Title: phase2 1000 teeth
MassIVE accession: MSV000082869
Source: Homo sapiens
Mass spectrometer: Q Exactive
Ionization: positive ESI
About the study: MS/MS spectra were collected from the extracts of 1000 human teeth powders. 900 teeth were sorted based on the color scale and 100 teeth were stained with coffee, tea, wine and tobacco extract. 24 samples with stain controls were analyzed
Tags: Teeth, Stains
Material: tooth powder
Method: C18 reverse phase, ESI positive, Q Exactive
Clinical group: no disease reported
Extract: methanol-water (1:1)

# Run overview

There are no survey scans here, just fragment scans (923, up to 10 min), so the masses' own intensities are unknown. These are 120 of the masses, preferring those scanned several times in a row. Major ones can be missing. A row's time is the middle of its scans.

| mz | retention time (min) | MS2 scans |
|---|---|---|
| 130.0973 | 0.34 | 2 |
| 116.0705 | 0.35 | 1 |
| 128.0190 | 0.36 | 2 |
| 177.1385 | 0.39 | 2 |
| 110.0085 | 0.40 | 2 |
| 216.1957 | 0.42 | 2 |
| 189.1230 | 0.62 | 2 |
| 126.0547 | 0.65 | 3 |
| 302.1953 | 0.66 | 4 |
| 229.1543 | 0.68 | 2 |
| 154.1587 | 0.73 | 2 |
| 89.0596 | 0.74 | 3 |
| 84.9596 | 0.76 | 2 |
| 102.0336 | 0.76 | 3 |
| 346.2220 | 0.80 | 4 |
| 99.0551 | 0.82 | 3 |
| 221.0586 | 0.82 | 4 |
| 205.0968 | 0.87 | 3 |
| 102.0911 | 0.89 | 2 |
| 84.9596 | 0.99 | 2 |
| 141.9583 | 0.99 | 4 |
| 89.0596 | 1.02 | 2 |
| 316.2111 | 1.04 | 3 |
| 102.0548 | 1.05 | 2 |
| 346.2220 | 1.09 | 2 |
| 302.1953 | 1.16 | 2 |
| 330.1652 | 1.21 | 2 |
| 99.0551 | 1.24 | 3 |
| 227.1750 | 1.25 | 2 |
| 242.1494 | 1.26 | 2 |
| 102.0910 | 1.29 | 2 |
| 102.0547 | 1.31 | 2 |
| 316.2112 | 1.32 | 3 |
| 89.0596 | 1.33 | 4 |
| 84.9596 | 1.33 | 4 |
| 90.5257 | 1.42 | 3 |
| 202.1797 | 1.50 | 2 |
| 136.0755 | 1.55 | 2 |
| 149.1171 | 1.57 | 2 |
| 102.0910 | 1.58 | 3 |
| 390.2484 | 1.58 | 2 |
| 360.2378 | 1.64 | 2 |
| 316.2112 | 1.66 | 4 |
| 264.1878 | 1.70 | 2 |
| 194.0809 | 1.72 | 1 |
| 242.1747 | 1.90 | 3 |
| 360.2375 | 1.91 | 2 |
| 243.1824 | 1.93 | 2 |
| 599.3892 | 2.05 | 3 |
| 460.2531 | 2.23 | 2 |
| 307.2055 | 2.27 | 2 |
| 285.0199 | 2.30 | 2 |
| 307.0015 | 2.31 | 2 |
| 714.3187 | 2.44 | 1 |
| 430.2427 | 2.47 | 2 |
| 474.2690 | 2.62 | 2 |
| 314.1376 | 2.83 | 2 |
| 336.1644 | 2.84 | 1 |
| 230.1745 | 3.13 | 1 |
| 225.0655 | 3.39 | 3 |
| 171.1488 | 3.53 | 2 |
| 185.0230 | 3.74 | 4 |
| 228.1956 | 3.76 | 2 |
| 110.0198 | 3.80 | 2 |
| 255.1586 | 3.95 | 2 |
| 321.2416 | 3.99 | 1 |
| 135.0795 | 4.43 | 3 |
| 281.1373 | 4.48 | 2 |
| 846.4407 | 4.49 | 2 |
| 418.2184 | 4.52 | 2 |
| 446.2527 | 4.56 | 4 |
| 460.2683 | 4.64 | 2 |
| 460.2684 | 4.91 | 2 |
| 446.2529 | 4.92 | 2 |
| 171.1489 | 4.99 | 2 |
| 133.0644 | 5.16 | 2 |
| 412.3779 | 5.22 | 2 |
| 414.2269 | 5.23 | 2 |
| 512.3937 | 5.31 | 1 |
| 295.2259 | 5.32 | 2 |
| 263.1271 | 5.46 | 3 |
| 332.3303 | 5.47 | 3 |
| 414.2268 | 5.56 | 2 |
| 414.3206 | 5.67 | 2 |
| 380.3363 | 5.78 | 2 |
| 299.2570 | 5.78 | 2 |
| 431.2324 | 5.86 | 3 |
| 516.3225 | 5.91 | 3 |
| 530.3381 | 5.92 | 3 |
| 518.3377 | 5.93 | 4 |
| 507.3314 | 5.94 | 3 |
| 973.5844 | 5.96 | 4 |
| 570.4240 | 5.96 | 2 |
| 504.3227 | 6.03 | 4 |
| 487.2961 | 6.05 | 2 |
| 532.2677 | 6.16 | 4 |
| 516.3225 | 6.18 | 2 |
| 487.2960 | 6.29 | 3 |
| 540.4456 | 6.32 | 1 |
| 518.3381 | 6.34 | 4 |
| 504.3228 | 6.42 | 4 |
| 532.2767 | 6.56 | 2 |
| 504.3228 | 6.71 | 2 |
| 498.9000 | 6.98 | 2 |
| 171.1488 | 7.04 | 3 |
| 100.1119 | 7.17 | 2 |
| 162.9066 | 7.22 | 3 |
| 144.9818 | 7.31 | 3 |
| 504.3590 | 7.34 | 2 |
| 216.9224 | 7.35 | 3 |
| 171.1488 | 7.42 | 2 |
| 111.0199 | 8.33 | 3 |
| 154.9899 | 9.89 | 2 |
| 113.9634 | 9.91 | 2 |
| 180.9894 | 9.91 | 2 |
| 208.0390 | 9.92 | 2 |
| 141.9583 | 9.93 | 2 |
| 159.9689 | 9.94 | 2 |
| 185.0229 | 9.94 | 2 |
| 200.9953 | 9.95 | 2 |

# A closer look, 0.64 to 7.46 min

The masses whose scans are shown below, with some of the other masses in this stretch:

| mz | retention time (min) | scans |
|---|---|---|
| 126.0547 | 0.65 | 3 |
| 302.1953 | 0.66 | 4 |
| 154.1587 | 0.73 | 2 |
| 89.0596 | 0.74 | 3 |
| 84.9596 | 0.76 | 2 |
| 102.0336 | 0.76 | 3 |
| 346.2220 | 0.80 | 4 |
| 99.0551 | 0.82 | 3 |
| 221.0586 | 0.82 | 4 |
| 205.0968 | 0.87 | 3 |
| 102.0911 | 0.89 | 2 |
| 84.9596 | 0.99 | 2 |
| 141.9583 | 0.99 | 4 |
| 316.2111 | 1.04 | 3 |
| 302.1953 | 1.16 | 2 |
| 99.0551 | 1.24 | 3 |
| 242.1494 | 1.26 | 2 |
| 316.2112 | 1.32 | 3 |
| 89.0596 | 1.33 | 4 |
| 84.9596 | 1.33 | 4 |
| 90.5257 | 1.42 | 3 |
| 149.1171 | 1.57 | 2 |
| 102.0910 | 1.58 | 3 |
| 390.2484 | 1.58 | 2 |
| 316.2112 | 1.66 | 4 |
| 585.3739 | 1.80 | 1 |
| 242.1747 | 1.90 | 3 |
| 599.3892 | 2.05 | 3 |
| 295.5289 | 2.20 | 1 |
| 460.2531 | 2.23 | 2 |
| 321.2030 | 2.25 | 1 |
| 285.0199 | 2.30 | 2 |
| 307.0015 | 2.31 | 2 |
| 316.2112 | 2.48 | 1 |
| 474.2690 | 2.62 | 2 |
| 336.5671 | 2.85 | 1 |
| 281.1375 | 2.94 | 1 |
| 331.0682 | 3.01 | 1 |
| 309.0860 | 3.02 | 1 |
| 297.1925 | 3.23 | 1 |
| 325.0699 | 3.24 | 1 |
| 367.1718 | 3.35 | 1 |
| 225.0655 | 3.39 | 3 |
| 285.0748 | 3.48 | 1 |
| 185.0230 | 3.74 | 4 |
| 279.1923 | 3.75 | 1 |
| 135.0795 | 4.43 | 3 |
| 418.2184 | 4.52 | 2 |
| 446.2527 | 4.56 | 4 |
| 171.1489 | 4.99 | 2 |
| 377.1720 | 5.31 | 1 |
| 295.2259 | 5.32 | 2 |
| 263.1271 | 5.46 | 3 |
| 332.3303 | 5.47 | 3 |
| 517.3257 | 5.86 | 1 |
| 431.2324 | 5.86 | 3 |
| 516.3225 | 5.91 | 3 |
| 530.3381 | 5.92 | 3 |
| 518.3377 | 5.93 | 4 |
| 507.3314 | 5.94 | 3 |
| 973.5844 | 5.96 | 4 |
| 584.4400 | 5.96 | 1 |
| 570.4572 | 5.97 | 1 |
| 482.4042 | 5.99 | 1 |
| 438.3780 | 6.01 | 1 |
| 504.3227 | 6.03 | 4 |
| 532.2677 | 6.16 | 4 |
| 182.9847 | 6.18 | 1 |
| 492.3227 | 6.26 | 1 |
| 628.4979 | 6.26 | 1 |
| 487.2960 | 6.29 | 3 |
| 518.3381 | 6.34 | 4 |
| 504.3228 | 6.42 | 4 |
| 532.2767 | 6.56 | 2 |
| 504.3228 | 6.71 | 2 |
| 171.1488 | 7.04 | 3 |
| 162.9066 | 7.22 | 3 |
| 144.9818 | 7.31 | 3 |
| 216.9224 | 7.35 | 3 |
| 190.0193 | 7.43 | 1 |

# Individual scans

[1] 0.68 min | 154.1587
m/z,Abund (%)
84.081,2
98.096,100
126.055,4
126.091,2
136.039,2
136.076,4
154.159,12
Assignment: Ion C10H20N+, likely [M+H]+ of C10H19N; structure open. (p = 0.76).
Assigned peaks: 154.159: precursor | 98.096: C6H12N+ loss of C4H8

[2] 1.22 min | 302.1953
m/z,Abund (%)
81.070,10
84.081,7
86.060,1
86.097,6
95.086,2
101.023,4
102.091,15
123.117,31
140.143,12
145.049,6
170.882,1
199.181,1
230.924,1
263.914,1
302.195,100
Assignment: Best ion formula, uncertain: C15H28NO5+. (p = 0.51).
Candidates for C15H27NO5 [M+H]+, with the chance of each: CC1(C)CC(OC(=O)CCC(=O)OCCO)CC(C)(C)N1 34% | CC1(C)CC(O)CC(C)(C)N1CCOC(=O)CCC(=O)O 7% | other 59%
Assigned peaks: 302.195: precursor | 145.049: C6H9O4+ | 140.143: C9H18N+ | 123.117: C9H15+ | 102.091: C5H12NO+ | 101.023: C4H5O3+ | 95.086: C7H11+ | 86.097: C5H12N+ | 84.081: C5H10N+ | 81.070: C6H9+

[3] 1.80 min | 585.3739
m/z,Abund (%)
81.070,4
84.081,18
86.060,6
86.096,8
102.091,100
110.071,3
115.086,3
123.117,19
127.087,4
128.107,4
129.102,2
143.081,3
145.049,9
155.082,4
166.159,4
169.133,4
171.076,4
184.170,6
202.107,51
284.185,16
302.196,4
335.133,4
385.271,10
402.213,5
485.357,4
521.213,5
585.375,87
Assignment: Best ion formula, uncertain: C30H53N2O9+. (p = 0.69).
Candidates for C30H52N2O9 [M+H]+, with the chance of each: CC1(C)CC(OC(=O)CCC(=O)OC2CC(C)(C)N(CCOC(=O)CCC(=O)O)C(C)(C)C2)CC(C)(C)N1CCO (in silico) 10% | other 90%
Assigned peaks: 585.375: precursor | 402.213: C19H32NO8+ | 284.185: C15H26NO4+ | 202.107: C9H16NO4+ | 184.170: C11H22NO+ | 155.082: C7H11N2O2+ | 145.049: C6H9O4+ | 128.107: C7H14NO+ | 123.117: C9H15+ | 102.091: C5H12NO+ | 86.096: C5H12N+ | 86.060: C4H8NO+ | 84.081: C5H10N+

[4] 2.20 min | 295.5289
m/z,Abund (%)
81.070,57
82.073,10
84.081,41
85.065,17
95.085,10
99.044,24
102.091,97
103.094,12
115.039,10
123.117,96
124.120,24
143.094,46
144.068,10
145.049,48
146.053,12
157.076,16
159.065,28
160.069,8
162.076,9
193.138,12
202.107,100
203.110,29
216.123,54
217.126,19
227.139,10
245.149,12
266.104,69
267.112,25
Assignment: By mass alone: 95.085 C7H11+, 85.065 C5H9O+, 84.081 C5H10N+, 81.070 C6H9+. Commonly read as 84.081 (lysine or pipecolate immonium), though other structures fit.

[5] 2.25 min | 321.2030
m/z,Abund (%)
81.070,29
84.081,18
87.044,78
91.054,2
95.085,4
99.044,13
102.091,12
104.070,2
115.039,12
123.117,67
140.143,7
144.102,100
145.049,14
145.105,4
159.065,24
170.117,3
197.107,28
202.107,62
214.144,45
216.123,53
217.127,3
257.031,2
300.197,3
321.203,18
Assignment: By mass alone: 159.065 C7H11O4+, 144.102 C7H14NO2+, 140.143 C9H18N+, 123.117 C9H15+, 115.039 C5H7O3+, 102.091 C5H12NO+, 99.044 C5H7O2+, 87.044 C4H7O2+, 84.081 C5H10N+, 81.070 C6H9+. Commonly read as 84.081 (lysine or pipecolate immonium), though other structures fit.

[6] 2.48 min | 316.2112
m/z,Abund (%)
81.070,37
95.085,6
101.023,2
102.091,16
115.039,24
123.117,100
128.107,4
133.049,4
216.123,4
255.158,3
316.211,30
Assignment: Ion C16H30NO5+, likely [M+H]+ of C16H29NO5; structure open. (p = 0.88). Class: Fatty Acyls.
Candidates for C16H29NO5 [M+H]+, with the chance of each: COC(=O)CCC(=O)OC1CC(C)(C)N(CCO)C(C)(C)C1 (in silico) 16% | COC(=O)CCC(=O)OCCN1C(C)(C)CC(O)CC1(C)C 6% | other 78%
Assigned peaks: 316.211: precursor | 133.049: C5H9O4+ | 123.117: C9H15+ | 115.039: C5H7O3+ | 102.091: C5H12NO+ | 95.085: C7H11+ | 81.070: C6H9+

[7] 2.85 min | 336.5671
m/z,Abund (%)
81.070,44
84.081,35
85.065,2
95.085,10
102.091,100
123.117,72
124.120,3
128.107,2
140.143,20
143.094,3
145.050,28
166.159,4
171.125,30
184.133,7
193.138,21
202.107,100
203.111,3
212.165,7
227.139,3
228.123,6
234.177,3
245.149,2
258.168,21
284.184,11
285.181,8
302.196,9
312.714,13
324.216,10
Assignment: By mass alone: 123.117 C9H15+, 102.091 C5H12NO+, 95.085 C7H11+, 84.081 C5H10N+, 81.070 C6H9+. Commonly read as 84.081 (lysine or pipecolate immonium), though other structures fit.

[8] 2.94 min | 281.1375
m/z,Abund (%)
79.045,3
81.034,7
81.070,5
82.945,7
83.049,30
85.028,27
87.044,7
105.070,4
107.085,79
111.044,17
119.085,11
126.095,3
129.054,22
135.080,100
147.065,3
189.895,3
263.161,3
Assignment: Ion formula C15H21O5+; adduct and structure open. (p = 0.99).
Candidates for C15H22O6 [M+H-H2O]+, with the chance of each: Cc1ccc(C2OC(CO)C(O)C(C(O)CO)O2)cc1C 9% | Cc1ccc(C2OCC(O)C(C(O)C(O)CO)O2)c(C)c1 5% | other 86%
Assigned peaks: 135.080: C9H11O+ | 129.054: C6H9O3+ | 119.085: C9H11+ | 111.044: C6H7O2+ | 107.085: C8H11+ | 105.070: C8H9+ | 87.044: C4H7O2+ | 85.028: C4H5O2+ | 83.049: C5H7O+ | 81.070: C6H9+ | 81.034: C5H5O+

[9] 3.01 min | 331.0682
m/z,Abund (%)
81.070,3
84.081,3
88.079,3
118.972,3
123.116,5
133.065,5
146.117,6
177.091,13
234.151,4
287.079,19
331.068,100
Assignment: Ion formula C17H12N2NaO4+; adduct and structure open. This ion alone may not settle the call.

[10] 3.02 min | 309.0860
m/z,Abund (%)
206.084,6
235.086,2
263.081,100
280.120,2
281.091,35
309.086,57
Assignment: [M+H]+ of C17H12N2O4, probably Flazin, O=C(O)c1cc2c([nH]c3ccccc32)c(-c2ccc(CO)o2)n1. (p = 0.76).
Candidates for C17H12N2O4 [M+H]+, with the chance of each: Flazin, O=C(O)c1cc2c([nH]c3ccccc32)c(-c2ccc(CO)o2)n1 76% | other 24%
Assigned peaks: 309.086: precursor | 281.091: C16H13N2O3+ loss of CO | 263.081: C16H11N2O2+ loss of CH2O2

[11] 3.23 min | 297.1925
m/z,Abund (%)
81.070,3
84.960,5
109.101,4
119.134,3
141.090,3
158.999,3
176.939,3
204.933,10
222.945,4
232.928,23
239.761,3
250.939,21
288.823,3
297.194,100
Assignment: By mass alone: 109.101 C8H13+, 81.070 C6H9+.

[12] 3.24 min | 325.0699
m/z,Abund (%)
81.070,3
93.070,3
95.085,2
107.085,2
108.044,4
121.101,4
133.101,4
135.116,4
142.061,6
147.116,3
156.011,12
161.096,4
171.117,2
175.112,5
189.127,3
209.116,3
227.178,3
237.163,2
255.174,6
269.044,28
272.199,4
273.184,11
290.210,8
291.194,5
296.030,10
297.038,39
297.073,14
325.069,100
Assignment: Best ion formula, uncertain: C18H13O6+.

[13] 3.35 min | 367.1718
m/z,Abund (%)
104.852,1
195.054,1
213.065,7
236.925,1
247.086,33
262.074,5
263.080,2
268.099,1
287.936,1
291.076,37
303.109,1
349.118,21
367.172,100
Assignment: Best ion formula, uncertain: C17H28NaO7+. This ion alone may not settle the call.

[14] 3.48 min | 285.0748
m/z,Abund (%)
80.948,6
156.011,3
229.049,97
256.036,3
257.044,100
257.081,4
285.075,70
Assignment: Ion C16H13O5+, likely [M+H]+ of C16H12O5; structure open. (p = 0.71).
Assigned peaks: 285.075: precursor | 257.081: C15H13O4+ loss of CO | 257.044: C14H9O5+ loss of C2H4 | 229.049: C13H9O4+ loss of C3H4O

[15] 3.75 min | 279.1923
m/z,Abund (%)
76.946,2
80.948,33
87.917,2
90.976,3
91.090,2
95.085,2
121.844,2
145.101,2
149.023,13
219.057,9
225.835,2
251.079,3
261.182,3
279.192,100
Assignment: Ion formula C15H28NaO3+; adduct and structure open. This scan alone may not settle the call.

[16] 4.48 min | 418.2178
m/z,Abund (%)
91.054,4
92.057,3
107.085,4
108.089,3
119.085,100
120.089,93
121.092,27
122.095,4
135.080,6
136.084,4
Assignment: By mass alone: 135.080 C9H11O+, 119.085 C9H11+. Tentative formulas, best first: C18H32N3O8+, score 0.25.

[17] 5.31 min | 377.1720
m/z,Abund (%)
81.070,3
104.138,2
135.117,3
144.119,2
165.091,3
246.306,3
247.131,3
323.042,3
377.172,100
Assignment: Best ion formula, uncertain: C22H26NaO4+. This ion alone may not settle the call.

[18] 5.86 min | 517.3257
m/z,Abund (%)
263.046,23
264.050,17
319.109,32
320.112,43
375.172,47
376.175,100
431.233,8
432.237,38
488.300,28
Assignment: Best ion formula, uncertain: C29H45N2O6+. This ion alone may not settle the call. (p = 0.56).
Assigned peaks: 488.300: C28H42NO6+ loss of CH3N | 432.237: C24H34NO6+ loss of C5H11N | 376.175: C20H26NO6+ | 320.112: C16H18NO6+ | 264.050: C12H10NO6+

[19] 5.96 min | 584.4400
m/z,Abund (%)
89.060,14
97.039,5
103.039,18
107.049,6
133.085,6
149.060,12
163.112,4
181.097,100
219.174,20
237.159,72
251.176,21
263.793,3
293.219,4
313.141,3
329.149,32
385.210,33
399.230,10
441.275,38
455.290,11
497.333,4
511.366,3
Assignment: By mass alone: 133.085 C6H13O3+, 107.049 C7H7O+, 103.039 C4H7O3+, 89.060 C4H9O2+. Tentative formulas, best first: C35H58N3O4+, score 0.11.

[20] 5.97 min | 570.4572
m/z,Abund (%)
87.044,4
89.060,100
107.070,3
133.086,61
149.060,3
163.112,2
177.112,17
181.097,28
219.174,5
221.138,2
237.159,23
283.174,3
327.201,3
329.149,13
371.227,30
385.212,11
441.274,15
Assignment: Ion C29H64NO9+, likely [M+NH4]+ of C29H60O9; structure open. This scan alone may not settle the call. (p = 0.79).
Candidates for C29H60O9 [M+NH4]+, with the chance of each: CCCCCCCCCCCCCOCCOCCOCCOCCOCCOCCOCCOCCO 17% | CCCCCCCCCCCCOCCOCCOCCOCCOCCOCCOCCOCCOC 3% | other 80%
Assigned peaks: 371.227: C16H35O9+ | 219.174: C15H23O+ | 177.112: C8H17O4+ | 133.086: C6H13O3+ | 89.060: C4H9O2+ | 87.044: C4H7O2+

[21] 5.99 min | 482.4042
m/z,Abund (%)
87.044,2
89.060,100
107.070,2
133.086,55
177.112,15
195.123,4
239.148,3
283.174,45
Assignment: Ion C25H56NO7+, likely [M+NH4]+ of C25H52O7; structure open. (p = 0.89). Class: Organooxygen compounds.
Candidates for C25H52O7 [M+NH4]+, with the chance of each: CCCCCCCCCCCCCOCCOCCOCCOCCOCCOCCO 27% | CCCCCCCCCCCC(C)OCCOCCOCCOCCOCCOCCO (in silico) 8% | other 65%
Assigned peaks: 283.174: C12H27O7+

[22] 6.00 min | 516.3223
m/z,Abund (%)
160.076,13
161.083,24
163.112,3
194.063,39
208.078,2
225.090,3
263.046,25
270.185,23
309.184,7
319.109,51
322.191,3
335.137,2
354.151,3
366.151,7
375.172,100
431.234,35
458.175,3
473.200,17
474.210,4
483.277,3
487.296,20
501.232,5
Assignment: Best ion formula, uncertain: C32H42N3O3+. This scan alone may not settle the call.

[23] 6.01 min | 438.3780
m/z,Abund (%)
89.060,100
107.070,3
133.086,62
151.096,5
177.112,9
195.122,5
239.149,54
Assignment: Ion C23H52NO6+, likely [M+NH4]+ of C23H48O6; structure open. (p = 0.89). Class: Organooxygen compounds.
Candidates for C23H48O6 [M+NH4]+, with the chance of each: 2-[2-[2-[2-(2-tridecoxyethoxy)ethoxy]ethoxy]ethoxy]ethanol, CCCCCCCCCCCCCOCCOCCOCCOCCOCCO 20% | CCCCCCCCCCCC(C)OCCOCCOCCOCCOCCO (in silico) 11% | other 69%
Assigned peaks: 239.149: C10H23O6+ | 195.122: C8H19O5+ | 151.096: C6H15O4+

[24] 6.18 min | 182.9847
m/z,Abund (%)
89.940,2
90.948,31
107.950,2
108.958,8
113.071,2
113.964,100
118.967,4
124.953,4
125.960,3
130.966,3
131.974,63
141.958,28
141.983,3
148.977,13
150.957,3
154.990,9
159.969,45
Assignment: Likely inorganic or metal-containing ion. (p = 0.80)

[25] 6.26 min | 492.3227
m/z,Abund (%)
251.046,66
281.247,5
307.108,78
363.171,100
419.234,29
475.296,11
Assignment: Tentatively bis(2,4-ditert-butylphenyl) hydrogen phosphate, CC(C)(C)c1ccc(OP(=O)(O)Oc2ccc(C(C)(C)C)cc2C(C)(C)C)c(C(C)(C)C)c1 (C28H43O4P, [M+NH4]+). (p = 0.64). Class: Organic phosphoric acids and derivatives.
Candidates for C28H43O4P [M+NH4]+, with the chance of each: bis(2,4-ditert-butylphenyl) hydrogen phosphate, CC(C)(C)c1ccc(OP(=O)(O)Oc2ccc(C(C)(C)C)cc2C(C)(C)C)c(C(C)(C)C)c1 64% | bis(2,6-ditert-butylphenyl) hydrogen phosphate, CC(C)(C)c1cccc(C(C)(C)C)c1OP(=O)(O)Oc1c(C(C)(C)C)cccc1C(C)(C)C 4% | bis(3,5-ditert-butylphenyl) hydrogen phosphate, CC(C)(C)c1cc(OP(=O)(O)Oc2cc(C(C)(C)C)cc(C(C)(C)C)c2)cc(C(C)(C)C)c1 3% | other 29%
Assigned peaks: 475.296: C28H44O4P+ loss of NH3 | 419.234: C24H36O4P+ loss of C4H11N | 363.171: C20H28O4P+ | 307.108: C16H20O4P+ | 251.046: C12H12O4P+

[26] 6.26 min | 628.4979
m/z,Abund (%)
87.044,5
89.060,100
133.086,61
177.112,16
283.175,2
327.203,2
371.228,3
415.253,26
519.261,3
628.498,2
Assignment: [M+NH4]+ of C32H66O10; a weak lead is CCCCCCCCCCCCCCOCCOCCOCCOCCOCCOCCOCCOCCOCCO or something close to it. (p = 0.66). Class: Organooxygen compounds.
Assigned peaks: 628.498: precursor | 415.253: C18H39O10+ | 177.112: C8H17O4+ | 133.086: C6H13O3+ | 89.060: C4H9O2+ | 87.044: C4H7O2+

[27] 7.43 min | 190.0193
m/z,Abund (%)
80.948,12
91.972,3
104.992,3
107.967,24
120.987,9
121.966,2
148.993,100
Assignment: Tentative formulas, best first: C6H9ClN3S+, score 0.51. Assuming C6H9ClN3S+: assigned product ions: 148.993 C4H6ClN2S+, 120.987 C4H6ClS+, 107.967 C2H3ClNS+.

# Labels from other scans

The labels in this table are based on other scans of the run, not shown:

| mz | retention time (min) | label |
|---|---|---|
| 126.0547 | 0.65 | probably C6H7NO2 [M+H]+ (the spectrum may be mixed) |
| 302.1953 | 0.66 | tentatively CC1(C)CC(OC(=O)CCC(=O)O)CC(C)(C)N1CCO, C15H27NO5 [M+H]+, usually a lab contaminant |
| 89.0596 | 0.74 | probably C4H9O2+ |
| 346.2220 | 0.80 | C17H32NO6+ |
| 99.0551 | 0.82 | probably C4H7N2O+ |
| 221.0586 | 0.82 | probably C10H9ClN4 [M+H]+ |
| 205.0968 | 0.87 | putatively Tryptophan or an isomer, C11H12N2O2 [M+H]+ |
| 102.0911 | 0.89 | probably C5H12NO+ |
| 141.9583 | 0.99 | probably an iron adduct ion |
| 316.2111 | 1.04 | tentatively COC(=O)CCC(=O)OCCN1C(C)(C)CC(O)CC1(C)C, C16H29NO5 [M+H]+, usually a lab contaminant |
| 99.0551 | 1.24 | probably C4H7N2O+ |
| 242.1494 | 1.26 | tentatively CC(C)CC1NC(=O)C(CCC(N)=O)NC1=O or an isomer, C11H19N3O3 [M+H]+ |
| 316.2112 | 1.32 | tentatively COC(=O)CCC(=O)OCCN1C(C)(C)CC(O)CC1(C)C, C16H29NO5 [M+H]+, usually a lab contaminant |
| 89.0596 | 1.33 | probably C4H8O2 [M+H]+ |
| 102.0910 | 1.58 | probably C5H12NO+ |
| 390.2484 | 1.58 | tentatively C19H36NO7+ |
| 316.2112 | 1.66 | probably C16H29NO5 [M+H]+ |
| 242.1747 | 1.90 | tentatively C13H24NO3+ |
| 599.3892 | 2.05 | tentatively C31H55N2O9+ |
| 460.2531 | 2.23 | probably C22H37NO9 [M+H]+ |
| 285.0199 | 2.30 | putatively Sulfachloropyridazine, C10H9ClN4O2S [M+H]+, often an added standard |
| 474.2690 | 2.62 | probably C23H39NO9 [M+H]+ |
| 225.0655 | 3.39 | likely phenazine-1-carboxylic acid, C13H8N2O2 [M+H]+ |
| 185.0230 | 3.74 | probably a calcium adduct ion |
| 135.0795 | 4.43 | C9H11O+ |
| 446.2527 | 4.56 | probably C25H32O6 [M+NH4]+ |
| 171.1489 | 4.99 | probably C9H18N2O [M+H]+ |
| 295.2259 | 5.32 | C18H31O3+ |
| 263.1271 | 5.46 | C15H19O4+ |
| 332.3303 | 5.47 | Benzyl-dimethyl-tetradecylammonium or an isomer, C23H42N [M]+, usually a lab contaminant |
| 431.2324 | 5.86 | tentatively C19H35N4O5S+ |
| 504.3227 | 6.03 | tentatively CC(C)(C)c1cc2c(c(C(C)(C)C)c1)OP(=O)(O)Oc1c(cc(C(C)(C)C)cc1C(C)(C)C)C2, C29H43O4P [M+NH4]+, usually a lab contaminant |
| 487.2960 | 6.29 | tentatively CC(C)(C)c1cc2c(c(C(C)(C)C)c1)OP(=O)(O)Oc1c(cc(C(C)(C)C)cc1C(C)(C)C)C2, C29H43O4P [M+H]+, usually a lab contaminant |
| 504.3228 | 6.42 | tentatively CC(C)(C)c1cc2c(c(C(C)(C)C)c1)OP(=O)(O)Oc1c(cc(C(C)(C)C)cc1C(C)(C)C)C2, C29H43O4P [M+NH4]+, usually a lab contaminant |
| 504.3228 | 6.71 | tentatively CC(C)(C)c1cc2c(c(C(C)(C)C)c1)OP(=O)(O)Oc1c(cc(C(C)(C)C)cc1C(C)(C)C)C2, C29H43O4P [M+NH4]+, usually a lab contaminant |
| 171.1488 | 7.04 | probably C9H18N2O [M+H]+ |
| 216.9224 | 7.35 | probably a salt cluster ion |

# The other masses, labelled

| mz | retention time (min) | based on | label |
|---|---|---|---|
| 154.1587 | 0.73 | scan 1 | probably C10H19N [M+H]+ |
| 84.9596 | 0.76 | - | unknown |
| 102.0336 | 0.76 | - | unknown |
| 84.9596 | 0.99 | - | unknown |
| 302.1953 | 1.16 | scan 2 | tentatively C15H28NO5+ |
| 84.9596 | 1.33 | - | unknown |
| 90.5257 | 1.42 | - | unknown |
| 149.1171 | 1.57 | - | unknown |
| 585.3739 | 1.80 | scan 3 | tentatively C30H53N2O9+ |
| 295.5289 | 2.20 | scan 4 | unknown |
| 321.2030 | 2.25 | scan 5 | unknown |
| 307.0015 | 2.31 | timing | probably [M+Na]+ of the molecule that gives 285.0199 (putatively Sulfachloropyridazine), often an added standard |
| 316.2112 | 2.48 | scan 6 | probably C16H29NO5 [M+H]+ |
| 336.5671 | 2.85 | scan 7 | unknown |
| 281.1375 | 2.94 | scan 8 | C15H21O5+ |
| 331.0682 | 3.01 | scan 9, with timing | probably [M+Na]+ of the molecule that gives 309.0860 (likely Flazin) |
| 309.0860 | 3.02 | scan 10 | likely Flazin, C17H12N2O4 [M+H]+ |
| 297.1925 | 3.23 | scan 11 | unknown |
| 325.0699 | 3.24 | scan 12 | tentatively C18H13O6+ |
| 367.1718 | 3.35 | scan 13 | tentatively C17H28NaO7+ |
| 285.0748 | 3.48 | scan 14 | probably C16H12O5 [M+H]+ |
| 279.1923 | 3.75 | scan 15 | probably C15H28NaO3+ |
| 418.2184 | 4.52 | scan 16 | unknown |
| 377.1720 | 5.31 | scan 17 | tentatively C22H26NaO4+ |
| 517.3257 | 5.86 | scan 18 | tentatively C29H45N2O6+ |
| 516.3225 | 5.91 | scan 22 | tentatively C32H42N3O3+ |
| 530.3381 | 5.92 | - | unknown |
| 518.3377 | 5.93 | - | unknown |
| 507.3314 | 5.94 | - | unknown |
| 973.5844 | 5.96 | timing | probably [2M+H]+ of the molecule that gives 504.3227 (C29H43O4P), usually a lab contaminant |
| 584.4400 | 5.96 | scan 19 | unknown |
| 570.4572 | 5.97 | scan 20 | probably C29H60O9 [M+NH4]+, in a PEG-type series, so probably a contaminant |
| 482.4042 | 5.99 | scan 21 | probably C25H52O7 [M+NH4]+, in a PEG-type series, so probably a contaminant |
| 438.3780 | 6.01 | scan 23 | probably C23H48O6 [M+NH4]+, in a PEG-type series, so probably a contaminant |
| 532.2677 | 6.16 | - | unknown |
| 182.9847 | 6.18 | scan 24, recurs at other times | probably an inorganic or metal-containing ion (perhaps background, or a peak's tail) |
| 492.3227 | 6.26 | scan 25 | tentatively bis(2,4-ditert-butylphenyl) hydrogen phosphate, C28H43O4P [M+NH4]+, usually a lab contaminant |
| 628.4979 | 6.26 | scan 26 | tentatively CCCCCCCCCCCCCCOCCOCCOCCOCCOCCOCCOCCOCCOCCO or an isomer, C32H66O10 [M+NH4]+, usually a lab contaminant |
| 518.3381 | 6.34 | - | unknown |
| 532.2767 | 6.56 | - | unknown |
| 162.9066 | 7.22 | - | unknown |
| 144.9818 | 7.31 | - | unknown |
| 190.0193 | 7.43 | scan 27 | unknown |

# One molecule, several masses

- At 2.30 min, 2 masses probably come from one molecule, putatively Sulfachloropyridazine (C10H9ClN4O2S), often an added standard: 285.0199 [M+H]+ and 307.0015 [M+Na]+.
- At 3.02 min, 2 masses probably come from one molecule, likely Flazin (C17H12N2O4): 309.0860 [M+H]+ and 331.0682 [M+Na]+.
- At 6.03 min, 2 masses probably come from one molecule, tentatively CC(C)(C)c1cc2c(c(C(C)(C)C)c1)OP(=O)(O)Oc1c(cc(C(C)(C)C)cc1C(C)(C)C)C2 (C29H43O4P), usually a lab contaminant: 504.3227 [M+NH4]+ and 973.5844 [2M+H]+.